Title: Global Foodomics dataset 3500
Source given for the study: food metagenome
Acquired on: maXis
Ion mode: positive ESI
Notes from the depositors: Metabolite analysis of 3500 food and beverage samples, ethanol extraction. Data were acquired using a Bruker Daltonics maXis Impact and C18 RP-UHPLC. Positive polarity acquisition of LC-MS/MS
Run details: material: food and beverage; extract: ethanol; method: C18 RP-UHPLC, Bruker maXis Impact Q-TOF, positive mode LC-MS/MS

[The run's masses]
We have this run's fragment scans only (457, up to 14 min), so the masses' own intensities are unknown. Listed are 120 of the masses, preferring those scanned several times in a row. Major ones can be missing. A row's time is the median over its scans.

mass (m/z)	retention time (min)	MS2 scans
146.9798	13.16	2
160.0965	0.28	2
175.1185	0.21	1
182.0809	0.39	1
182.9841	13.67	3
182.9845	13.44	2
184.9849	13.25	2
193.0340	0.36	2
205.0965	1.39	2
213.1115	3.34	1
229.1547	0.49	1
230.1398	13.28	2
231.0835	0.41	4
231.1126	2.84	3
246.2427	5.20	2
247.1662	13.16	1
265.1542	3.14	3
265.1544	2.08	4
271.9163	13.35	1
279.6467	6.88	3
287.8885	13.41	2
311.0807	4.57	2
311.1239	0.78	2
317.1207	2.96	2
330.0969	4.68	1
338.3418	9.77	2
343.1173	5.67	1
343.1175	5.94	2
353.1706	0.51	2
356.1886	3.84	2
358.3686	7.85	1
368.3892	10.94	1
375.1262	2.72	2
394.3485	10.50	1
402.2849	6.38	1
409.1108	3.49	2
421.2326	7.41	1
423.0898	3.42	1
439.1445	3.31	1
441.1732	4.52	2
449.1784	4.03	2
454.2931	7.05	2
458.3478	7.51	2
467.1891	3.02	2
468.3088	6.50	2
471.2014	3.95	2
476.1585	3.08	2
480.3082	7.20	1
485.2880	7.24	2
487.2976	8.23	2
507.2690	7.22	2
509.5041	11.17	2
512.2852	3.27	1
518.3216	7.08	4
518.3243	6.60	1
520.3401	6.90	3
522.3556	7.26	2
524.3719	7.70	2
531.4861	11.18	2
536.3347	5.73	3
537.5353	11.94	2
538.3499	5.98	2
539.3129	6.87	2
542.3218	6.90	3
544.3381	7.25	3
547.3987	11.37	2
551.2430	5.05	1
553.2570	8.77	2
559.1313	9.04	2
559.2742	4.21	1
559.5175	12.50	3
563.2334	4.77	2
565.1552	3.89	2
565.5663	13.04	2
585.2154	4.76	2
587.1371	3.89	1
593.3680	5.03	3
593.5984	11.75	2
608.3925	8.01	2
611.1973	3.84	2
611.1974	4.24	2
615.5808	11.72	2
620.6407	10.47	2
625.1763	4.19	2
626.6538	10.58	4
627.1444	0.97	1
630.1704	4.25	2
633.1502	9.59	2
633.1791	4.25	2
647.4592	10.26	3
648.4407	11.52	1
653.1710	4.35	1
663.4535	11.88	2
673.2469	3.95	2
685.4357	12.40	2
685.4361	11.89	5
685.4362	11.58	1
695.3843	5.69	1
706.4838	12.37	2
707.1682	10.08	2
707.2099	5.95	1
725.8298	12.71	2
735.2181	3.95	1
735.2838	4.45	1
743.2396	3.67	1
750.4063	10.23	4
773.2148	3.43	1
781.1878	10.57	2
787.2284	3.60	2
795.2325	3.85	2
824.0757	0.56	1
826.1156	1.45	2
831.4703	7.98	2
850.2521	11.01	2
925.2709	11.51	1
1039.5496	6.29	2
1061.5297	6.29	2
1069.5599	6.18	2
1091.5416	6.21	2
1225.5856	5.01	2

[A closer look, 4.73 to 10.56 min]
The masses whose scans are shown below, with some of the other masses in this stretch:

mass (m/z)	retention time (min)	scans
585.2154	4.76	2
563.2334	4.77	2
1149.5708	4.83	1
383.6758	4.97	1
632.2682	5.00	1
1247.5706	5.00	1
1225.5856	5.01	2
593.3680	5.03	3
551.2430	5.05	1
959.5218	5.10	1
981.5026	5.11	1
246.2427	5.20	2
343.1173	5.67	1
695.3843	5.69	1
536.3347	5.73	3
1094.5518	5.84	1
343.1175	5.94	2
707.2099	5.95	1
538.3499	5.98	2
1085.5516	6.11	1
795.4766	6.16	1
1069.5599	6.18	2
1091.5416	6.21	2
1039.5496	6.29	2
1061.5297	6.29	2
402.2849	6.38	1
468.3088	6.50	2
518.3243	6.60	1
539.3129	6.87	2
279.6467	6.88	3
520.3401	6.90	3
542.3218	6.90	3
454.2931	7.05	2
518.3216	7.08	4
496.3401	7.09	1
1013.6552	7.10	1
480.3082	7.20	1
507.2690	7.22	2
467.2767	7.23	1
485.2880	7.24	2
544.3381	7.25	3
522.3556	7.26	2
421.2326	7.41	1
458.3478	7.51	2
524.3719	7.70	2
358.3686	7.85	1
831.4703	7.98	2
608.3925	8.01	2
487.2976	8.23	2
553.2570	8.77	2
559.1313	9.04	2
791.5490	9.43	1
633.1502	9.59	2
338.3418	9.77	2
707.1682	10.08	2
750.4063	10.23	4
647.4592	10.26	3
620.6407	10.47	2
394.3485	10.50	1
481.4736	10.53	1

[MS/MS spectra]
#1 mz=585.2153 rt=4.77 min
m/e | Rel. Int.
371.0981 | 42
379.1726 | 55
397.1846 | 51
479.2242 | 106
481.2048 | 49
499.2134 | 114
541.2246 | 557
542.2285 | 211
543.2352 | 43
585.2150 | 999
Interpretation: Likely formula C25H38O14 ([M+Na]+, ion C25H38NaO14+).
Annotated peaks:
371.0981 = C16H19O10+
397.1846 = C20H29O8+ (C5H9NaO6 lost)
479.2242 = C23H36NaO9+ (C2H2O5 lost)
499.2134 = C22H36NaO11+ (C3H2O3 lost)
541.2246 = C24H38NaO12+ (CO2 lost)
585.2150 = C25H38NaO14+ (precursor)

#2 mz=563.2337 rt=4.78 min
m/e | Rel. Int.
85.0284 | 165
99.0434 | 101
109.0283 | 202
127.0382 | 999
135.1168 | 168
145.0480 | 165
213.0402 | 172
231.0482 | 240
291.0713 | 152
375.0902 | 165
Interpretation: Comes out with scan 1, and together they fit one molecule, C25H38O14, as [M+Na]+ there and [M+H]+ here. That would make the ion C25H39O14+.
Annotated peaks:
85.0284 = C4H5O2+
99.0434 = C5H7O2+
109.0283 = C6H5O2+
127.0382 = C6H7O3+
135.1168 = C10H15+
291.0713 = C11H15O9+
375.0902 = C15H19O11+ (C10H20O3 lost)

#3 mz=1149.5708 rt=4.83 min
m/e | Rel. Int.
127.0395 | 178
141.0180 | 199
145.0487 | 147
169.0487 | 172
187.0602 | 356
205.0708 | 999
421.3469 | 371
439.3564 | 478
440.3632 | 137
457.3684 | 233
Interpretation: [M+H]+ of C55H88O25; a weak lead is CC(=O)OC1C(OC2OC(C)C(O)C(O)C2O)C(C)(C)CC2C3=CCC4C5(C)CCC(OC6OC(C(=O)O)C(O)C(OC7OC(CO)C(O)C7O)C6OC6OC(CO)C(O)C(O)C6O)C(C)(C)C5CCC4(C)C3(C)CC(O)C21CO or something close to it.
Annotated peaks:
127.0395 = C6H7O3+
141.0180 = C6H5O4+
145.0487 = C6H9O4+
169.0487 = C8H9O4+
187.0602 = C8H11O5+
205.0708 = C8H13O6+
421.3469 = C30H45O+
439.3564 = C30H47O2+
440.3632 = C30H48O2+•
457.3684 = C30H49O3+

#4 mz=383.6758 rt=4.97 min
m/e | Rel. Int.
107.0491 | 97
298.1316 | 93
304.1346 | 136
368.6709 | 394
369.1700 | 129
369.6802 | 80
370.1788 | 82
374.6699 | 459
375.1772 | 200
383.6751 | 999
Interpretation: Fragments with one fitting formula: 107.0491 C7H7O+.

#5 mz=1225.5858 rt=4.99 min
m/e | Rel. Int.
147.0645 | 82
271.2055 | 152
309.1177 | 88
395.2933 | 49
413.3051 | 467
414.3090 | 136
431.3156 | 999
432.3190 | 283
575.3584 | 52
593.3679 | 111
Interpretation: Level 2: C57H92O28 | [M+H]+ | CC1OC(OC2C(CO)OC(OC3CCC4(C)C(=CCC5C4CCC4(C)C5CC5OC6(CCC(C)(COC7OC(CO)C(O)C(O)C7O)O6)C(C)C54)C3)C(OC3OC(CO)C(O)C(OC4OC(CO)C(O)C(O)C4O)C3O)C2O)C(O)C(O)C1O Stereochemistry is not determined.
Annotated peaks:
147.0645 = C6H11O4+
271.2055 = C19H27O+
309.1177 = C12H21O9+
395.2933 = C27H39O2+
413.3051 = C27H41O3+
431.3156 = C27H43O4+

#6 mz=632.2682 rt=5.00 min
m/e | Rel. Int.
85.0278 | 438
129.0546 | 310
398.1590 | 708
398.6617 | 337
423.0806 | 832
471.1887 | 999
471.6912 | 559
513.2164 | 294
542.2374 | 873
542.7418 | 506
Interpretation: Fragments with one fitting formula: 129.0546 C6H9O3+, 85.0278 C4H5O2+.

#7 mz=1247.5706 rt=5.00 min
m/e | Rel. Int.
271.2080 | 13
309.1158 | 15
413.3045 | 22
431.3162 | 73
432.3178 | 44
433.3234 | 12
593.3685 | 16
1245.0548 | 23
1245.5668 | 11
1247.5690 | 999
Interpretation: Comes out with scan 5, and the two masses fit one molecule, C57H92O28, as [M+H]+ there and [M+Na]+ here. Likely CC1OC(OC2C(CO)OC(OC3CCC4(C)C(=CCC5C4CCC4(C)C5CC5OC6(CCC(C)(COC7OC(CO)C(O)C(O)C7O)O6)C(C)C54)C3)C(OC3OC(CO)C(O)C(OC4OC(CO)C(O)C(O)C4O)C3O)C2O)C(O)C(O)C1O or a close isomer (C57H92O28, [M+Na]+).

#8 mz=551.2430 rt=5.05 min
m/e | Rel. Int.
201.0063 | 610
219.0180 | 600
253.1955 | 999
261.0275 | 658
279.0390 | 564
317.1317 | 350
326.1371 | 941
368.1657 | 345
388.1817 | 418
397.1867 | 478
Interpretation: Unassigned.

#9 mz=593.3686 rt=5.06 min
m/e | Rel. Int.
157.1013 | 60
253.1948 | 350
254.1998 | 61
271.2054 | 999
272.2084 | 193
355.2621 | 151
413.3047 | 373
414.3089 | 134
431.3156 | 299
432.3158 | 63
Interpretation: [M+H]+ of C33H52O9; a weak lead is CC1C2C(CC3C4CC=C5CC(O)CCC5(C)C4CCC32C)OC12CCC(C)(COC1OC(CO)C(O)C(O)C1O)O2 or something close to it.
Annotated peaks:
157.1013 = C12H13+
253.1948 = C19H25+
271.2054 = C19H27O+
355.2621 = C24H35O2+
413.3047 = C27H41O3+ (C6H12O6 lost)
431.3156 = C27H43O4+ (C6H10O5 lost)

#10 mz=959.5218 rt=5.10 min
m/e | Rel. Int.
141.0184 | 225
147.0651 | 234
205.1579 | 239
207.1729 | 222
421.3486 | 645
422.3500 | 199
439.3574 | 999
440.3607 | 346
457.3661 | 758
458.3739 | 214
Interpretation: [M+H]+ of C48H78O19; a weak lead is CC1OC(OC2C(OC3C(OC4CCC5(C)C(CCC6(C)C5CC=C5C7CC(C)(CO)CC(O)C7(C)CCC56C)C4(C)CO)OC(C(=O)O)C(O)C3O)OC(CO)C(O)C2O)C(O)C(O)C1O or something close to it.
Ranked candidates for C48H78O19 [M+H]+:
CC1OC(OC2C(OC3C(OC4CCC5(C)C(CCC6(C)C5CC=C5C7CC(C)(CO)CC(O)C7(C)CCC56C)C4(C)CO)OC(C(=O)O)C(O)C3O)OC(CO)C(O)C2O)C(O)C(O)C1O (26%)
soyasaponin A3, CC1OC(OC2C(OC3C(OC4CCC5(C)C(CCC6(C)C5CC=C5C7CC(C)(C)C(O)C(O)C7(C)CCC56C)C4(C)CO)OC(C(=O)O)C(O)C3O)OC(CO)C(O)C2O)C(O)C(O)C1O (11%)
CC1OC(OC2C(OC3C(OC4CCC5(C)C(CCC6(C)C5CC=C5C7CC(C)(CO)C(C)C(O)C7(C)CCC56C)C4CO)OC(C(=O)O)C(O)C3O)OC(CO)C(O)C2O)C(O)C(O)C1O (5%)
other (58%)
Annotated peaks:
141.0184 = C6H5O4+
147.0651 = C6H11O4+
205.1579 = C14H21O+
207.1729 = C14H23O+
439.3574 = C30H47O2+
457.3661 = C30H49O3+
458.3739 = C30H50O3+•

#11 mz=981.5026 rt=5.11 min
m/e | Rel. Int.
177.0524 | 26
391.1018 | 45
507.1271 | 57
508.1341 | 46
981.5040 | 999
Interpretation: Appears at about the same time as scan 10, and together they fit one molecule, C48H78O19, as [M+H]+ there and [M+Na]+ here. [M+Na]+ of C48H78O19; a weak lead is CC1OC(OC2C(OC3C(OC4CCC5(C)C(CCC6(C)C5CC=C5C7CC(C)(CO)CC(O)C7(C)CCC56C)C4(C)CO)OC(C(=O)O)C(O)C3O)OC(CO)C(O)C2O)C(O)C(O)C1O or something close to it.
Ranked candidates for C48H78O19 [M+Na]+:
CC1OC(OC2C(OC3C(OC4CCC5(C)C(CCC6(C)C5CC=C5C7CC(C)(CO)CC(O)C7(C)CCC56C)C4(C)CO)OC(C(=O)O)C(O)C3O)OC(CO)C(O)C2O)C(O)C(O)C1O (36%)
soyasaponin A3, CC1OC(OC2C(OC3C(OC4CCC5(C)C(CCC6(C)C5CC=C5C7CC(C)(C)C(O)C(O)C7(C)CCC56C)C4(C)CO)OC(C(=O)O)C(O)C3O)OC(CO)C(O)C2O)C(O)C(O)C1O (27%)
other (37%)
Annotated peaks:
177.0524 = C8H10NaO3+
391.1018 = C19H19O9+
981.5040 = C48H78NaO19+ (precursor)

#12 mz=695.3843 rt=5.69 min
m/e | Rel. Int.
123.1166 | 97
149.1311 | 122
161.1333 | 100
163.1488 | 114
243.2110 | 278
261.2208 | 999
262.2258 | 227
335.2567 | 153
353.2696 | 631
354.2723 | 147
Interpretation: Tentative composition C33H59O15+.
Annotated peaks:
123.1166 = C9H15+
243.2110 = C18H27+
261.2208 = C18H29O+
335.2567 = C21H35O3+
353.2696 = C21H37O4+

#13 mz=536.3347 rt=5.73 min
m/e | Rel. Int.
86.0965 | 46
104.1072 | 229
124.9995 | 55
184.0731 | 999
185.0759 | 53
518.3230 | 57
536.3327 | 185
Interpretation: A weak lead: LPC 18:2;O, C26H50NO8P, [M+H]+.
Annotated peaks:
86.0965 = C5H12N+
104.1072 = C5H14NO+
124.9995 = C2H6O4P+
184.0731 = C5H15NO4P+
518.3230 = C26H49NO7P+ (H2O lost)
536.3327 = C26H51NO8P+ (precursor)

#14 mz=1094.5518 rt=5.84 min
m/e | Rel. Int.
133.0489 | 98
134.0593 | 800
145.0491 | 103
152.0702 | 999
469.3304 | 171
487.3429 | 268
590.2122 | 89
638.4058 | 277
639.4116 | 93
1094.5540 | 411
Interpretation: [M+H]+ of C55H83NO21; a weak lead is avenacin A-1, CNc1ccccc1C(=O)OC1CC2(C)C(O)CC3(C)C4(C)CCC5C(C)(CO)C(OC6OCC(OC7OC(CO)C(O)C(O)C7O)C(O)C6OC6OC(CO)C(O)C(O)C6O)CCC5(C)C4CC4OC43C2CC1(C)C=O or something close to it. Class: Prenol lipids.
Annotated peaks:
133.0489 = C5H9O4+
134.0593 = C8H8NO+
145.0491 = C6H9O4+
152.0702 = C8H10NO2+
469.3304 = C30H45O4+
638.4058 = C38H56NO7+
1094.5540 = C55H84NO21+ (precursor)

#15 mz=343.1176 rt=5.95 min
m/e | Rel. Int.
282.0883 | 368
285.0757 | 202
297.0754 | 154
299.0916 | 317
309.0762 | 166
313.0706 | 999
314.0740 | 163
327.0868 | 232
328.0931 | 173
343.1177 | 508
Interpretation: [M+H]+ of Scutellarein tetramethyl ether (C19H18O6); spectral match. COc1ccc(-c2cc(=O)c3c(OC)c(OC)c(OC)cc3o2)cc1 A positional isomer or stereoisomer could give the same spectrum. Class: Phenylpropanoids and polyketides / Flavonoids.
Annotated peaks:
282.0883 = C17H14O4+•
285.0757 = C16H13O5+ (C3H6O lost)
297.0754 = C17H13O5+ (C2H6O lost)
299.0916 = C17H15O5+ (C2H4O lost)
309.0762 = C18H13O5+
313.0706 = C17H13O6+ (C2H6 lost)
327.0868 = C18H15O6+ (CH4 lost)
328.0931 = C18H16O6+•
343.1177 = C19H19O6+ (precursor)

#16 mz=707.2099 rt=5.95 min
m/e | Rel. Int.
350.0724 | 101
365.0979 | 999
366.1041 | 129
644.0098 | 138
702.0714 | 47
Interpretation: Elutes with scan 15, and together they fit one molecule, C19H18O6, as [M+H]+ there and [2M+Na]+ here. Going by this scan only: [2M+Na]+ of C19H18O6; a weak lead is 6-Demethoxytangeretin, COc1ccc(-c2cc(=O)c3c(OC)cc(OC)c(OC)c3o2)cc1 or something close to it. This ion alone may not settle the call.
Annotated peaks:
365.0979 = C19H18NaO6+

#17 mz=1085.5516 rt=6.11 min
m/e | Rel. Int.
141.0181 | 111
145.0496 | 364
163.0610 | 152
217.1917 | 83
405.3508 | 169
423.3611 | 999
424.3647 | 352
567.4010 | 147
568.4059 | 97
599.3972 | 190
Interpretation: Likely formula C54H84O22 ([M+H]+, ion C54H85O22+). Class: Prenol lipids. This ion alone may not settle the call.
Annotated peaks:
141.0181 = C6H5O4+
145.0496 = C6H9O4+
405.3508 = C30H45+
423.3611 = C30H47O+
599.3972 = C29H59O12+

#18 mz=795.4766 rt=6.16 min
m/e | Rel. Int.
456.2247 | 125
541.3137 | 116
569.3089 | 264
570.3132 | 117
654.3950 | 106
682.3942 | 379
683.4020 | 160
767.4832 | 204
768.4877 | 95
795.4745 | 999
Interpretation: Likely formula C41H62N8O8 ([M+H]+, ion C41H63N8O8+). Class: Carboxylic acids and derivatives.
Ranked candidates for C41H62N8O8 [M+H]+:
CC(C)CC1N=C(O)C(CC(C)C)N=C(O)C(CC(C)C)N=C(O)CN=C(O)CN=C(O)C(Cc2ccccc2)N=C(O)C2CCCN2C(=O)C2CCCN2C1=O (20%)
CCC(C)C1N=C(O)C(CC(C)C)N=C(O)C(CC(C)C)N=C(O)CN=C(O)CN=C(O)C(Cc2ccccc2)N=C(O)C2CCCN2C(=O)C2CCCN2C1=O (in silico) (5%)
CCC(C)C1N=C(O)C(CC(C)C)N=C(O)CN=C(O)CN=C(O)C(Cc2ccccc2)N=C(O)C2CCCN2C(=O)C2CCCN2C(=O)C(CC(C)C)N=C1O (in silico) (5%)
CCC(C)C1N=C(O)CN=C(O)CN=C(O)C(Cc2ccccc2)N=C(O)C2CCCN2C(=O)C2CCCN2C(=O)C(CC(C)C)N=C(O)C(CC(C)C)N=C1O (in silico) (3%)
other (67%)
Annotated peaks:
654.3950 = C34H52N7O6+ (C7H11NO2 lost)
767.4832 = C40H63N8O7+ (CO lost)
795.4745 = C41H63N8O8+ (precursor)

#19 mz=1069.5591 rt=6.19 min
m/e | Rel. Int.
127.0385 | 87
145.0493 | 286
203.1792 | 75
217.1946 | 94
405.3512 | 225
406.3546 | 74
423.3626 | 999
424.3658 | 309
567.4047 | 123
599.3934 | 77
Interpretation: Likely Soyasaponin bg, CC1=C(O)C(=O)CC(OC2CC(C)(C)CC3C4=CCC5C6(C)CCC(OC7OC(C(=O)O)C(O)C(O)C7OC7OC(CO)C(O)C(O)C7OC7OC(C)C(O)C(O)C7O)C(C)(CO)C6CCC5(C)C4(C)CCC23C)O1 or a close isomer (C54H84O21, [M+H]+).
Annotated peaks:
127.0385 = C6H7O3+
145.0493 = C6H9O4+
203.1792 = C15H23+
217.1946 = C16H25+
405.3512 = C30H45+
423.3626 = C30H47O+
599.3934 = C36H55O7+

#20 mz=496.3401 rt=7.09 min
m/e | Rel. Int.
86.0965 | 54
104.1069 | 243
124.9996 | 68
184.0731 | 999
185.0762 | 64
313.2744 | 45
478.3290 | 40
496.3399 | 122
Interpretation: Fragments are those of a lysophosphatidylcholine. Mass fits LPC 16:0, C24H50NO7P, as [M+H]+.
Annotated peaks:
86.0965 = C5H12N+
104.1069 = C5H14NO+
124.9996 = C2H6O4P+
184.0731 = C5H15NO4P+
313.2744 = C19H37O3+ (C5H14NO4P lost)
478.3290 = C24H49NO6P+ (H2O lost)
496.3399 = C24H51NO7P+ (precursor)

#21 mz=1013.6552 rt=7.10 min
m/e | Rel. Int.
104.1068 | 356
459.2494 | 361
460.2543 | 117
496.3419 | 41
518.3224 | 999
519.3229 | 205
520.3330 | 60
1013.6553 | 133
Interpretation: Elutes with scan 20, and the two masses fit one molecule, C24H50NO7P, as [M+H]+ there and [2M+Na]+ here. That would make the ion C48H100N2NaO14P2+.
Annotated peaks:
104.1068 = C5H14NO+
1013.6553 = C48H100N2NaO14P2+ (precursor)

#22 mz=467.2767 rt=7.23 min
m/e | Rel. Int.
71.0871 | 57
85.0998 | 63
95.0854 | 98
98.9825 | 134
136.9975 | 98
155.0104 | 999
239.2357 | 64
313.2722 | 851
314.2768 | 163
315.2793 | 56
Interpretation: The ion is C22H44O8P+. Class: Glycerophospholipids.
Annotated peaks:
95.0854 = C7H11+
155.0104 = C3H8O5P+
239.2357 = C16H31O+
313.2722 = C19H37O3+ (C3H7O5P lost)

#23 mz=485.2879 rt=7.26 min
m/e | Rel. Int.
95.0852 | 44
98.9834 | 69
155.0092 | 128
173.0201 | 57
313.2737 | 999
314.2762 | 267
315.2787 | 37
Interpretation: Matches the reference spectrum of LPG 16:0: C22H45O9P, ion [M+H]+. The spectrum gives chain length, not branching or attachment site.
Annotated peaks:
155.0092 = C3H8O5P+
173.0201 = C3H10O6P+
313.2737 = C19H37O3+ (C3H9O6P lost)

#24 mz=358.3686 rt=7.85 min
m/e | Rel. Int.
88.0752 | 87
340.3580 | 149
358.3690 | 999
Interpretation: The ion is C22H48NO2+.
Annotated peaks:
88.0752 = C4H10NO+
340.3580 = C22H46NO+ (H2O lost)
358.3690 = C22H48NO2+ (precursor)

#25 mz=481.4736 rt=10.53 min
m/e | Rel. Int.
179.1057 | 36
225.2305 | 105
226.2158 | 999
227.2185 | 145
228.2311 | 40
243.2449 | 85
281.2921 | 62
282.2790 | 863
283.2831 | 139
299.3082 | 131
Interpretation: Likely formula C30H60N2O2 ([M+H]+, ion C30H61N2O2+).
Ranked candidates for C30H60N2O2 [M+H]+:
CCCCCCCCCCCCCCCC(=O)NCCNC(=O)CCCCCCCCCCC (in silico) (18%)
other (82%)
Annotated peaks:
226.2158 = C14H28NO+
228.2311 = C14H30NO+
282.2790 = C18H36NO+ (C12H25NO lost)

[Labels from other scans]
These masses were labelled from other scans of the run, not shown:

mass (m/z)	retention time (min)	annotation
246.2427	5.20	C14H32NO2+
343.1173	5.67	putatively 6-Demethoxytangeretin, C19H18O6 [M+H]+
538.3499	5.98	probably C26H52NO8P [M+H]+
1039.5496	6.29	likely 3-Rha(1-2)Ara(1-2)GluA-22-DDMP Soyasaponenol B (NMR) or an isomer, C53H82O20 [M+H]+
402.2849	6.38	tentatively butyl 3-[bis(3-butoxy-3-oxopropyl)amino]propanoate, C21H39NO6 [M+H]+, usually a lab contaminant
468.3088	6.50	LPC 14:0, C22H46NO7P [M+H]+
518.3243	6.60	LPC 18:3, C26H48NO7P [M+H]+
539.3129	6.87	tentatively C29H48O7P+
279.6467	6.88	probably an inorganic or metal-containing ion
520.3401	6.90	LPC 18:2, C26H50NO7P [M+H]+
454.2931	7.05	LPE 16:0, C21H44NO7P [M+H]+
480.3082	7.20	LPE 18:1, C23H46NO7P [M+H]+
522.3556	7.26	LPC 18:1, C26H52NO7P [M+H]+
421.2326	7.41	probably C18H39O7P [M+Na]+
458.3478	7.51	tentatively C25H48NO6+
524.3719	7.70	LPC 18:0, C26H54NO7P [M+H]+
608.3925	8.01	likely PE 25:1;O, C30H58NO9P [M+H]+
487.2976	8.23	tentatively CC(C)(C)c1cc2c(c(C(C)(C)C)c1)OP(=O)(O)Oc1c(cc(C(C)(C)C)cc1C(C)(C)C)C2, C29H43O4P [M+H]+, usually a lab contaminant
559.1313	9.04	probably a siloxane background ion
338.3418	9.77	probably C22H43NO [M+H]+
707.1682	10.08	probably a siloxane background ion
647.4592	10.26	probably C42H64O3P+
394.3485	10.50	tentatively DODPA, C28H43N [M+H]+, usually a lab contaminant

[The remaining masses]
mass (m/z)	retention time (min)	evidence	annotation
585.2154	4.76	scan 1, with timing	probably [M+Na]+ of the molecule that gives 563.2334 (C25H38O14)
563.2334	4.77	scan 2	probably C25H38O14 [M+H]+
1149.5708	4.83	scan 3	tentatively CC(=O)OC1C(OC2OC(C)C(O)C(O)C2O)C(C)(C)CC2C3=CCC4C5(C)CCC(OC6OC(C(=O)O)C(O)C(OC7OC(CO)C(O)C7O)C6OC6OC(CO)C(O)C(O)C6O)C(C)(C)C5CCC4(C)C3(C)CC(O)C21CO or an isomer, C55H88O25 [M+H]+
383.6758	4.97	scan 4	not assigned
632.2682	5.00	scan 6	not assigned
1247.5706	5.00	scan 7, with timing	probably [M+Na]+ of the molecule that gives 1225.5856 (C57H92O28)
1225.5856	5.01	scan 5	putatively CC1OC(OC2C(CO)OC(OC3CCC4(C)C(=CCC5C4CCC4(C)C5CC5OC6(CCC(C)(COC7OC(CO)C(O)C(O)C7O)O6)C(C)C54)C3)C(OC3OC(CO)C(O)C(OC4OC(CO)C(O)C(O)C4O)C3O)C2O)C(O)C(O)C1O or an isomer, C57H92O28 [M+H]+
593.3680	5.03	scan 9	tentatively CC1C2C(CC3C4CC=C5CC(O)CCC5(C)C4CCC32C)OC12CCC(C)(COC1OC(CO)C(O)C(O)C1O)O2 or an isomer, C33H52O9 [M+H]+
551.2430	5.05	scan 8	not assigned
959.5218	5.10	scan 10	tentatively CC1OC(OC2C(OC3C(OC4CCC5(C)C(CCC6(C)C5CC=C5C7CC(C)(CO)CC(O)C7(C)CCC56C)C4(C)CO)OC(C(=O)O)C(O)C3O)OC(CO)C(O)C2O)C(O)C(O)C1O or an isomer, C48H78O19 [M+H]+
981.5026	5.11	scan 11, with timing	probably [M+Na]+ of the molecule that gives 959.5218 (C48H78O19)
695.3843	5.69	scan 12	tentatively C33H59O15+
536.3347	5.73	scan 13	tentatively LPC 18:2;O, C26H50NO8P [M+H]+
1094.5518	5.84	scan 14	tentatively avenacin A-1 or an isomer, C55H83NO21 [M+H]+
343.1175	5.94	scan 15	putatively Scutellarein tetramethyl ether, C19H18O6 [M+H]+
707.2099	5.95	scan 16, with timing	tentatively 6-Demethoxytangeretin or an isomer, C19H18O6 [2M+Na]+, though it may just be [2M+Na]+ of the molecule that gives 343.1175 (putatively Scutellarein tetramethyl ether)
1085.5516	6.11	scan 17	probably C54H84O22 [M+H]+
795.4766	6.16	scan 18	probably C41H62N8O8 [M+H]+
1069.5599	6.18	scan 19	likely Soyasaponin bg or an isomer, C54H84O21 [M+H]+
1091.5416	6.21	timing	probably [M+Na]+ of the molecule that gives 1069.5599 (likely Soyasaponin bg or an isomer)
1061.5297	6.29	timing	probably [M+Na]+ of the molecule that gives 1039.5496 (C53H82O20)
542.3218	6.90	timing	probably [M+Na]+ of the molecule that gives 520.3401 (LPC 18:2)
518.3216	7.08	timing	probably [M+Na]+ of the molecule that gives 496.3401 (LPC 16:0)
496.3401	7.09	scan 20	LPC 16:0, C24H50NO7P [M+H]+
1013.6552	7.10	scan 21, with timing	probably [2M+Na]+ of the molecule that gives 496.3401 (LPC 16:0)
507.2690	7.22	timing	probably [M+Na]+ of the molecule that gives 485.2880 (putatively LPG 16:0)
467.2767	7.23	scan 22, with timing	probably [M+H-H2O]+ of the molecule that gives 485.2880 (putatively LPG 16:0)
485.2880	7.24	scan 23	putatively LPG 16:0, C22H45O9P [M+H]+
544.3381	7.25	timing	probably [M+Na]+ of the molecule that gives 522.3556 (LPC 18:1)
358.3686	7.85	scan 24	C22H48NO2+
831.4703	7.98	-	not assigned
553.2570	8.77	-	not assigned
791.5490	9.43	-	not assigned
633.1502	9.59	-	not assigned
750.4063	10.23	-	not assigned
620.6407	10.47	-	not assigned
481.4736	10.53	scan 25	probably C30H60N2O2 [M+H]+

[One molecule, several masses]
- At 4.77 min, 2 masses probably come from one molecule, C25H38O14: 563.2334 [M+H]+ and 585.2154 [M+Na]+.
- At 5.01 min, 2 masses probably come from one molecule, putatively CC1OC(OC2C(CO)OC(OC3CCC4(C)C(=CCC5C4CCC4(C)C5CC5OC6(CCC(C)(COC7OC(CO)C(O)C(O)C7O)O6)C(C)C54)C3)C(OC3OC(CO)C(O)C(OC4OC(CO)C(O)C(O)C4O)C3O)C2O)C(O)C(O)C1O or an isomer (C57H92O28): 1225.5856 [M+H]+ and 1247.5706 [M+Na]+.
- At 5.10 min, 2 masses probably come from one molecule, tentatively CC1OC(OC2C(OC3C(OC4CCC5(C)C(CCC6(C)C5CC=C5C7CC(C)(CO)CC(O)C7(C)CCC56C)C4(C)CO)OC(C(=O)O)C(O)C3O)OC(CO)C(O)C2O)C(O)C(O)C1O or an isomer (C48H78O19): 959.5218 [M+H]+ and 981.5026 [M+Na]+.
- At 6.18 min, 2 masses probably come from one molecule, likely Soyasaponin bg or an isomer (C54H84O21): 1069.5599 [M+H]+ and 1091.5416 [M+Na]+.
- At 6.29 min, 2 masses probably come from one molecule, likely 3-Rha(1-2)Ara(1-2)GluA-22-DDMP Soyasaponenol B (NMR) or an isomer (C53H82O20): 1039.5496 [M+H]+ and 1061.5297 [M+Na]+.
- At 6.90 min, 2 masses probably come from one molecule, LPC 18:2 (C26H50NO7P): 520.3401 [M+H]+ and 542.3218 [M+Na]+.
- At 7.09 min, 3 masses probably come from one molecule, LPC 16:0 (C24H50NO7P): 496.3401 [M+H]+, 518.3216 [M+Na]+ and 1013.6552 [2M+Na]+.
- At 7.24 min, 3 masses probably come from one molecule, putatively LPG 16:0 (C22H45O9P): 485.2880 [M+H]+, 507.2690 [M+Na]+ and 467.2767 [M+H-H2O]+.
- At 7.26 min, 2 masses probably come from one molecule, LPC 18:1 (C26H52NO7P): 522.3556 [M+H]+ and 544.3381 [M+Na]+.